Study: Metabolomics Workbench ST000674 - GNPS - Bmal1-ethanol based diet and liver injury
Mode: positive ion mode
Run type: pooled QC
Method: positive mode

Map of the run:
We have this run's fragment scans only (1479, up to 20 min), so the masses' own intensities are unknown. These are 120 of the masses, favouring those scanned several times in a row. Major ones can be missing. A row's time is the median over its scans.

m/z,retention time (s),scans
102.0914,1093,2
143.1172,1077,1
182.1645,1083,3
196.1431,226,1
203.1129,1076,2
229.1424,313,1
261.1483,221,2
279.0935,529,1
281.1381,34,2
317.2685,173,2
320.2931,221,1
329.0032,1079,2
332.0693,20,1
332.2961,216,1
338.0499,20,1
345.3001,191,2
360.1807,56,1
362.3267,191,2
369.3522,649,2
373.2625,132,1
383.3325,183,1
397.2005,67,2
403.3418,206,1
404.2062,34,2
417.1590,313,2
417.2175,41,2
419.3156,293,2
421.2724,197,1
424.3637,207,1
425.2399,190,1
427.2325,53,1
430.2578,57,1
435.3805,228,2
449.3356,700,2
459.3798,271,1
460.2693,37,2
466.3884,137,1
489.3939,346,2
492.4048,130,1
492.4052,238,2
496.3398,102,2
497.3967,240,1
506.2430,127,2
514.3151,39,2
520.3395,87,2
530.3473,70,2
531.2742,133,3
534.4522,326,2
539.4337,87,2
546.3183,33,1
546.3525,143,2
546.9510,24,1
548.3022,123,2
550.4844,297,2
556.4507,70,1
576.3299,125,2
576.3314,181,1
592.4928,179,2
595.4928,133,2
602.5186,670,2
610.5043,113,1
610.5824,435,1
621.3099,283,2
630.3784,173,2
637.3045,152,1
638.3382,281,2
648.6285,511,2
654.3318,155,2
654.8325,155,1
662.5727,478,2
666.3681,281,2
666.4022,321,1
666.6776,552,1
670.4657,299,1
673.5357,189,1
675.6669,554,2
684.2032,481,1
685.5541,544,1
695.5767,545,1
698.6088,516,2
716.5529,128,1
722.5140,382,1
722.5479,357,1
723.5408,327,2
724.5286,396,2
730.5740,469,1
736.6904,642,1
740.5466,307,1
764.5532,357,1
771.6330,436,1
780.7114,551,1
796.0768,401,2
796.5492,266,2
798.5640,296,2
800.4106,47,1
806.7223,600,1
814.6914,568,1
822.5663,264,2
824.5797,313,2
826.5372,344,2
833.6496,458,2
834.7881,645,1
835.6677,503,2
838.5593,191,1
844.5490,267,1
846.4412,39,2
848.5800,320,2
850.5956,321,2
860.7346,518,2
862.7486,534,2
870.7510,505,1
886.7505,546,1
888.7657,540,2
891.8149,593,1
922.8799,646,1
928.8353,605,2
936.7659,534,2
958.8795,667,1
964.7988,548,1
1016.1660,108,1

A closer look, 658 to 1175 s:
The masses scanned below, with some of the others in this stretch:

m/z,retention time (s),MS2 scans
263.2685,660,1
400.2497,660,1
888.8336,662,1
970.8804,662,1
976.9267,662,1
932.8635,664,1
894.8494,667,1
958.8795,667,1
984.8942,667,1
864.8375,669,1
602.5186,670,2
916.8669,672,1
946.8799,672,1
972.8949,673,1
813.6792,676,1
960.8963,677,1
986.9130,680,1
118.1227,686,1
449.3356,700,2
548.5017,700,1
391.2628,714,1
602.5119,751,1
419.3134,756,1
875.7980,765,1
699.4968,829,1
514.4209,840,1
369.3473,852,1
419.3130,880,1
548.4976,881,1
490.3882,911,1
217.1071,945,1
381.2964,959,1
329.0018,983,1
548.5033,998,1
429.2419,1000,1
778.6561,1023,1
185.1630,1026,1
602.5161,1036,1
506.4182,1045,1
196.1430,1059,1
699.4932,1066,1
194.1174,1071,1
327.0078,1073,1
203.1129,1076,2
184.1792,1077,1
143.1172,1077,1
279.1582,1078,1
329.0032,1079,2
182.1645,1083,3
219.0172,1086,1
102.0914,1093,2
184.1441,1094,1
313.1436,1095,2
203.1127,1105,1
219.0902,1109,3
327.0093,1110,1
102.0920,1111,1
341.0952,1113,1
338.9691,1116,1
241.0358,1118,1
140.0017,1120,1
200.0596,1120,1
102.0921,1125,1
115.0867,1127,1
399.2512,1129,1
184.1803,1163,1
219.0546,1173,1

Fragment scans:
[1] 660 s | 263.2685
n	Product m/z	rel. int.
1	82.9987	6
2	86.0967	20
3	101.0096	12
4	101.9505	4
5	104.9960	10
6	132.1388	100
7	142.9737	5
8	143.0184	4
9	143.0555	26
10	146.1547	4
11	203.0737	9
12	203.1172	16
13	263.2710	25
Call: The ion at 132.1388 would be the monomer if this is a proton-bound dimer. By mass alone: 132.1388 C7H18NO+. No formula scored well. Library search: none.

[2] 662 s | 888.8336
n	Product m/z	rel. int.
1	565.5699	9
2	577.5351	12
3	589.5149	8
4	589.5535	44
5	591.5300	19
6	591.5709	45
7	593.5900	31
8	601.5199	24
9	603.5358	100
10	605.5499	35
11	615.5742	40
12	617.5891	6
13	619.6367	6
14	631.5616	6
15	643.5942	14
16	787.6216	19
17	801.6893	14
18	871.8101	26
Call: Best ion formula, uncertain: C57H110NO5+.
Peak assignments: 589.5535: C39H73O3+ | 591.5709: C39H75O3+ | 593.5900: C39H77O3+ | 603.5358: C39H71O4+ | 605.5499: C39H73O4+ | 615.5742: C41H75O3+ | 617.5891: C41H77O3+ | 619.6367: C42H83O2+ | 643.5942: C42H77NO3+• | 871.8101: C57H107O5+ (NH3 lost)

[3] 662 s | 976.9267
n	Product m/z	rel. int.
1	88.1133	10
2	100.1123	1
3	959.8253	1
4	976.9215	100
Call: Best ion formula, uncertain: C62H122NO6+.

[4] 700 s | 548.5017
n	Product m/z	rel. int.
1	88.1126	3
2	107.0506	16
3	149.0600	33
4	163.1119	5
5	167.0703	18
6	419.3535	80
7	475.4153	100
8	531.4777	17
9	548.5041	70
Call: [M+NH4]+ of C35H62O3; probably Irganox 1076, CCCCCCCCCCCCCCCCCCOC(=O)CCc1cc(C(C)(C)C)c(O)c(C(C)(C)C)c1 or a near isomer. Class: Fatty Acyls.
Chance of each structure for C35H62O3 [M+NH4]+: 39% Irganox 1076, CCCCCCCCCCCCCCCCCCOC(=O)CCc1cc(C(C)(C)C)c(O)c(C(C)(C)C)c1 | 3% octadecyl 3-(2,3-ditert-butyl-4-hydroxyphenyl)propanoate, CCCCCCCCCCCCCCCCCCOC(=O)CCc1ccc(O)c(C(C)(C)C)c1C(C)(C)C | 58% not listed
Peak assignments: 107.0506: C7H7O+ | 149.0600: C9H9O2+ | 163.1119: C11H15O+ | 167.0703: C9H11O3+ | 419.3535: C27H47O3+ | 475.4153: C31H55O3+ (C4H11N lost) | 531.4777: C35H63O3+ (NH3 lost) | 548.5041: C35H66NO3+ precursor

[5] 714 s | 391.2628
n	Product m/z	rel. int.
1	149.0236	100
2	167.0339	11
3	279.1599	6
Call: Ranked ion formulas (unconfirmed): C19H39N2O4S+, score 0.23. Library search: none.

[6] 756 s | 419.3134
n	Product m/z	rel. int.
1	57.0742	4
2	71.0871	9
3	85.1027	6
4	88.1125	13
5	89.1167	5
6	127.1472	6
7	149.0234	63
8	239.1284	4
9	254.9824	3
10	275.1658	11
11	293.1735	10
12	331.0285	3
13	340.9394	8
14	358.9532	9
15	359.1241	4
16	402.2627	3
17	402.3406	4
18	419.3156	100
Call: By mass alone: 127.1472 C9H19+, 88.1125 C5H14N+. No formula scored well. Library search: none.

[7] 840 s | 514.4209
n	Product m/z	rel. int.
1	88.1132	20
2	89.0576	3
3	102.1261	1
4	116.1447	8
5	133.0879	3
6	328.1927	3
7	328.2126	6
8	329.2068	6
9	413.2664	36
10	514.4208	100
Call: By mass alone: 116.1447 C7H18N+, 88.1132 C5H14N+. No formula scored well. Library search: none.

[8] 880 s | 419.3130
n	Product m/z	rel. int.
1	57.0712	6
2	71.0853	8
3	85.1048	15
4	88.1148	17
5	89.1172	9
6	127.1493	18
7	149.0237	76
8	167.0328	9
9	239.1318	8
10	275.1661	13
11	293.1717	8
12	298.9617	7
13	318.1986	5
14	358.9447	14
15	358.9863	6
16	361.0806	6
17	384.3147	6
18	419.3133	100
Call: Best ion formula, uncertain: C26H43O4+. Class: Benzene and substituted derivatives.
Peak assignments: 57.0712: C4H9+ | 71.0853: C5H11+ | 127.1493: C9H19+ | 149.0237: C8H5O3+ | 275.1661: C17H23O3+ | 419.3133: C26H43O4+ precursor

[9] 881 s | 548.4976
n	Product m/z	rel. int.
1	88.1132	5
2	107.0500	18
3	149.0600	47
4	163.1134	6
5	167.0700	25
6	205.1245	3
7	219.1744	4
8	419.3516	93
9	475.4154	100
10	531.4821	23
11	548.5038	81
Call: By mass alone: 163.1134 C11H15O+, 107.0500 C7H7O+. No formula scored well. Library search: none.

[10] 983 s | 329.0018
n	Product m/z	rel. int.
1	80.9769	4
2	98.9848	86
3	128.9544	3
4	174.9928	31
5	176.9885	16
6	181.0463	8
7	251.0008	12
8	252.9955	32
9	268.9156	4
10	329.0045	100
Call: No formula scored well. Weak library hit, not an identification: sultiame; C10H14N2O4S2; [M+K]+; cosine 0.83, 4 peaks.

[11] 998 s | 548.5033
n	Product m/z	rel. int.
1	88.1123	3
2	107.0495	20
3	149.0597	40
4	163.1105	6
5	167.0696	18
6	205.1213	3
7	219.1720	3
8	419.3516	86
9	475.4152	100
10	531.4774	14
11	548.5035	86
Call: [M+NH4]+ of C35H62O3; probably Irganox 1076, CCCCCCCCCCCCCCCCCCOC(=O)CCc1cc(C(C)(C)C)c(O)c(C(C)(C)C)c1 or a near isomer. Class: Fatty Acyls.
Chance of each structure for C35H62O3 [M+NH4]+: 39% Irganox 1076, CCCCCCCCCCCCCCCCCCOC(=O)CCc1cc(C(C)(C)C)c(O)c(C(C)(C)C)c1 | 3% octadecyl 3-(2,3-ditert-butyl-4-hydroxyphenyl)propanoate, CCCCCCCCCCCCCCCCCCOC(=O)CCc1ccc(O)c(C(C)(C)C)c1C(C)(C)C | 58% not listed
Peak assignments: 107.0495: C7H7O+ | 149.0597: C9H9O2+ | 167.0696: C9H11O3+ | 419.3516: C27H47O3+ | 475.4152: C31H55O3+ (C4H11N lost) | 531.4774: C35H63O3+ (NH3 lost) | 548.5035: C35H66NO3+ precursor

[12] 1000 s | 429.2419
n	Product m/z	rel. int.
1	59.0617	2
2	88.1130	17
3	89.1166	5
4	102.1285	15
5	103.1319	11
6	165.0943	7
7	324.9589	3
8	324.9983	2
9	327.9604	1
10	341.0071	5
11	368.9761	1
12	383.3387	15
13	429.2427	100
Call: By mass alone: 102.1285 C6H16N+, 88.1130 C5H14N+, 59.0617 C2H7N2+. No formula scored well. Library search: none.

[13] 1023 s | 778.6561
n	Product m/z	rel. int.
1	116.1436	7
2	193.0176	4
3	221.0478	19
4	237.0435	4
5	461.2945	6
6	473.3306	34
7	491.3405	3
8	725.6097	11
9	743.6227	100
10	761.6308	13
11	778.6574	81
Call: Losses from the precursor: NH3 to 761.6308, H2O + NH3 to 743.6227. By mass alone: 116.1436 C7H18N+. No formula scored well. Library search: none.

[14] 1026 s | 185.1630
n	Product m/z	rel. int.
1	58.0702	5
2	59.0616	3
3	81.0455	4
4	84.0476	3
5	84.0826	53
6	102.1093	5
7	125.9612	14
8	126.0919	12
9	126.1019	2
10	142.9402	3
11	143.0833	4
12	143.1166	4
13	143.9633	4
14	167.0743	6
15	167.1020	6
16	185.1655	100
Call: No formula scored well. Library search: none.

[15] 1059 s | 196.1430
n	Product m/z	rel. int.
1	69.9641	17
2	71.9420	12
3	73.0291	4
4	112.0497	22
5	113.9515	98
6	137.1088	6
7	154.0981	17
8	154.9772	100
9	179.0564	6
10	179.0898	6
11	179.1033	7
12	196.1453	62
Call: By mass alone: 112.0497 C4H6N3O+. No formula scored well. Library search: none.

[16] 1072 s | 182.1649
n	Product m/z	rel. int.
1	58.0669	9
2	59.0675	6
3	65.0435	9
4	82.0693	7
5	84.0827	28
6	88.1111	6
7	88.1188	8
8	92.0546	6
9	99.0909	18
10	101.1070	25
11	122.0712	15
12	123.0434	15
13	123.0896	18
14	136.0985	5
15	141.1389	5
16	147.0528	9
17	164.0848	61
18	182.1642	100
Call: Best ion formula, uncertain: C10H20N3+. This spectrum alone may not be enough to confirm it.

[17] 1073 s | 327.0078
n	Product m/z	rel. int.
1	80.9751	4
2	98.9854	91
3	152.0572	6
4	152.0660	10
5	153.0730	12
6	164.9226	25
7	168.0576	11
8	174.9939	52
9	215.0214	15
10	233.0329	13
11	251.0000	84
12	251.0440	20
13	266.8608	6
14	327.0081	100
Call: C9H19Cl3O4P+; most likely C9H18Cl3O4P as [M+H]+. No structure assigned.

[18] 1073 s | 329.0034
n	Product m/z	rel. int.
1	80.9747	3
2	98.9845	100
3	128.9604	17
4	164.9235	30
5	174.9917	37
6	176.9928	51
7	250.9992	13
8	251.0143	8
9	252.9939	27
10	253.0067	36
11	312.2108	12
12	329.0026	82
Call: No formula scored well. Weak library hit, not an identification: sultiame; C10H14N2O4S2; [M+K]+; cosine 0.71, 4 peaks.

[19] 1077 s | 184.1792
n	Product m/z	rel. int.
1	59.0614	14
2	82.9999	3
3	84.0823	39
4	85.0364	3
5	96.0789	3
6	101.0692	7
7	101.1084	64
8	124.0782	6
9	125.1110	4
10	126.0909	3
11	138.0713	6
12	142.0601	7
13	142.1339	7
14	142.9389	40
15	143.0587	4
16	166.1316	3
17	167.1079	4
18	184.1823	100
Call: No formula scored well. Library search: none.

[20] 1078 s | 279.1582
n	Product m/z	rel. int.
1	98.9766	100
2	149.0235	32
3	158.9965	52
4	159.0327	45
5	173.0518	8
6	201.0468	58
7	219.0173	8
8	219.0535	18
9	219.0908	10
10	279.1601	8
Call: Likely calcium adduct ion: CaC10H27N2O4+.

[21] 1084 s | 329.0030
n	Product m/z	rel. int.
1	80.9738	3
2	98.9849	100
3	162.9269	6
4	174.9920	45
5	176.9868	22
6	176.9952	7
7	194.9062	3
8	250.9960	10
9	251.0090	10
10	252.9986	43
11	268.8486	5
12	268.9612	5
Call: No formula scored well. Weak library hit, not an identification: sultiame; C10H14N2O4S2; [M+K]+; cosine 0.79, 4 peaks.

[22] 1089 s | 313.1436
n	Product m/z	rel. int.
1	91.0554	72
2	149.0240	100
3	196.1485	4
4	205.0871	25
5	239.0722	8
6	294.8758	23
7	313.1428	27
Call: [M+H]+ of C19H20O4; probably Benzyl butyl phthalate, CCCCOC(=O)c1ccccc1C(=O)OCc1ccccc1 or a near isomer. Class: Benzene and substituted derivatives.
Chance of each structure for C19H20O4 [M+H]+: 44% Benzyl butyl phthalate, CCCCOC(=O)c1ccccc1C(=O)OCc1ccccc1 | 56% not listed
Peak assignments: 91.0554: C7H7+ | 149.0240: C8H5O3+ | 205.0871: C12H13O3+ | 239.0722: C15H11O3+ (C4H10O lost) | 313.1428: C19H21O4+ precursor

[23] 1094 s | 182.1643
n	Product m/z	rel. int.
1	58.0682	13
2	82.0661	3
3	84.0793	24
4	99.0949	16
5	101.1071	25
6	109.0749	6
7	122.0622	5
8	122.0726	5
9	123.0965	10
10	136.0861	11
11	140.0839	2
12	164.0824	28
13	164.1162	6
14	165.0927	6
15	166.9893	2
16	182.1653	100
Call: Best ion formula, uncertain: C10H20N3+. This spectrum alone may not be enough to confirm it.

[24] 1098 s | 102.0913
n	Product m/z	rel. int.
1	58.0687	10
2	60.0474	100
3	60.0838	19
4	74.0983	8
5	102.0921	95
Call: Best ion formula, uncertain: C5H12NO+.

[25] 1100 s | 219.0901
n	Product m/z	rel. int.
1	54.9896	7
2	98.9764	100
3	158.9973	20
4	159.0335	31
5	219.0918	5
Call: Likely metal adduct ion.

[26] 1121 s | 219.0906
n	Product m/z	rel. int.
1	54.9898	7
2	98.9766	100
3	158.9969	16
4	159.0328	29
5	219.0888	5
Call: Likely metal adduct ion.

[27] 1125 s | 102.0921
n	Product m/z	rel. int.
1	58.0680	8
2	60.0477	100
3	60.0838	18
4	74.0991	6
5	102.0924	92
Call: Best ion formula, uncertain: C5H12NO+.

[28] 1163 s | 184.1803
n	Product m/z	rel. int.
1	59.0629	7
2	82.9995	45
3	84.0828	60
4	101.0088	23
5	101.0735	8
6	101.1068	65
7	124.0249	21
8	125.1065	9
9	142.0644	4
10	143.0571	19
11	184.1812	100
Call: Best ion formula, uncertain: C10H22N3+. This spectrum alone may not be enough to confirm it.

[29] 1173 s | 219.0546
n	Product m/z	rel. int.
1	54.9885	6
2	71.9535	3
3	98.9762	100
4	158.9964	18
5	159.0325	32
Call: Likely metal adduct ion.

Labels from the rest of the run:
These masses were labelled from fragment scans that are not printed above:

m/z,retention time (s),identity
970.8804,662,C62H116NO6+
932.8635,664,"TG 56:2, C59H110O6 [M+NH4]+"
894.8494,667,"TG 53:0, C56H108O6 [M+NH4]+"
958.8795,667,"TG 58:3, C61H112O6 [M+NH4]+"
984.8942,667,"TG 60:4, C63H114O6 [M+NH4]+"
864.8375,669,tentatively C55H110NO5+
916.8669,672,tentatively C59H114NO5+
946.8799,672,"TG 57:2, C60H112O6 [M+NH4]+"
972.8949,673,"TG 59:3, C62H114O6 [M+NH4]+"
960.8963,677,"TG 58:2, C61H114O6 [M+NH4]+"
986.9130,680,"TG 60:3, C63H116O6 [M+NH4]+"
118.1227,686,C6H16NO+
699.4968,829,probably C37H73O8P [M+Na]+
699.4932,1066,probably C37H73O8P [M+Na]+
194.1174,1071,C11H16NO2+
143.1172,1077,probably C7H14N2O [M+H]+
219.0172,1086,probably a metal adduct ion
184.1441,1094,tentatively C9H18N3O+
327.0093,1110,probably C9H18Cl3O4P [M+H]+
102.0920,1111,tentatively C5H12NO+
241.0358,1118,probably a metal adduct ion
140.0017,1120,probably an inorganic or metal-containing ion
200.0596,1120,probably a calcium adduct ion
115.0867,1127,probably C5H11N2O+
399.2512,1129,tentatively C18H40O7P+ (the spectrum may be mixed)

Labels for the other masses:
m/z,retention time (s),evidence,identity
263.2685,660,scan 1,no label
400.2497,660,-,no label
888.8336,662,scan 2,tentatively C57H110NO5+
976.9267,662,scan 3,tentatively C62H122NO6+
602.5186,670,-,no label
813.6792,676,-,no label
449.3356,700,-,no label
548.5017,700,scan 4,"likely Irganox 1076 or an isomer, C35H62O3 [M+NH4]+, usually a lab contaminant"
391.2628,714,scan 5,no label
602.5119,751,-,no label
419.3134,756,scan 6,no label
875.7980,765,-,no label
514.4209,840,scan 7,no label
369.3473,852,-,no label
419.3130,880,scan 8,tentatively C26H43O4+
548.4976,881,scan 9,no label
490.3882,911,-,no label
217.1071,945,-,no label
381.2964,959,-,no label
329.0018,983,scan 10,no label
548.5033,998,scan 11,"likely Irganox 1076 or an isomer, C35H62O3 [M+NH4]+, usually a lab contaminant"
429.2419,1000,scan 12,no label
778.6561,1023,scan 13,no label
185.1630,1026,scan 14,no label
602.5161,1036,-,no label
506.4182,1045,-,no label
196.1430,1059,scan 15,no label
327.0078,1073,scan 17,probably C9H18Cl3O4P [M+H]+
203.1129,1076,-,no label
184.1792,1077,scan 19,no label
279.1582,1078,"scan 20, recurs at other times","probably a calcium adduct ion (perhaps background, or a peak's tail)"
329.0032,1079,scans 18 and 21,no label
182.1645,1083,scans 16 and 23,tentatively C10H20N3+
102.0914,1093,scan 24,tentatively C5H12NO+
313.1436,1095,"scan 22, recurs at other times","likely Benzyl butyl phthalate or an isomer, C19H20O4 [M+H]+, usually a lab contaminant (perhaps background, or a peak's tail)"
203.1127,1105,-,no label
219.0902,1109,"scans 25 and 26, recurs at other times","probably a metal adduct ion (perhaps background, or a peak's tail)"
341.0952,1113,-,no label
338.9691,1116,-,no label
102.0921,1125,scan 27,tentatively C5H12NO+
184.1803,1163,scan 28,tentatively C10H22N3+
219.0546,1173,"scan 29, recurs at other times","probably a metal adduct ion (perhaps background, or a peak's tail)"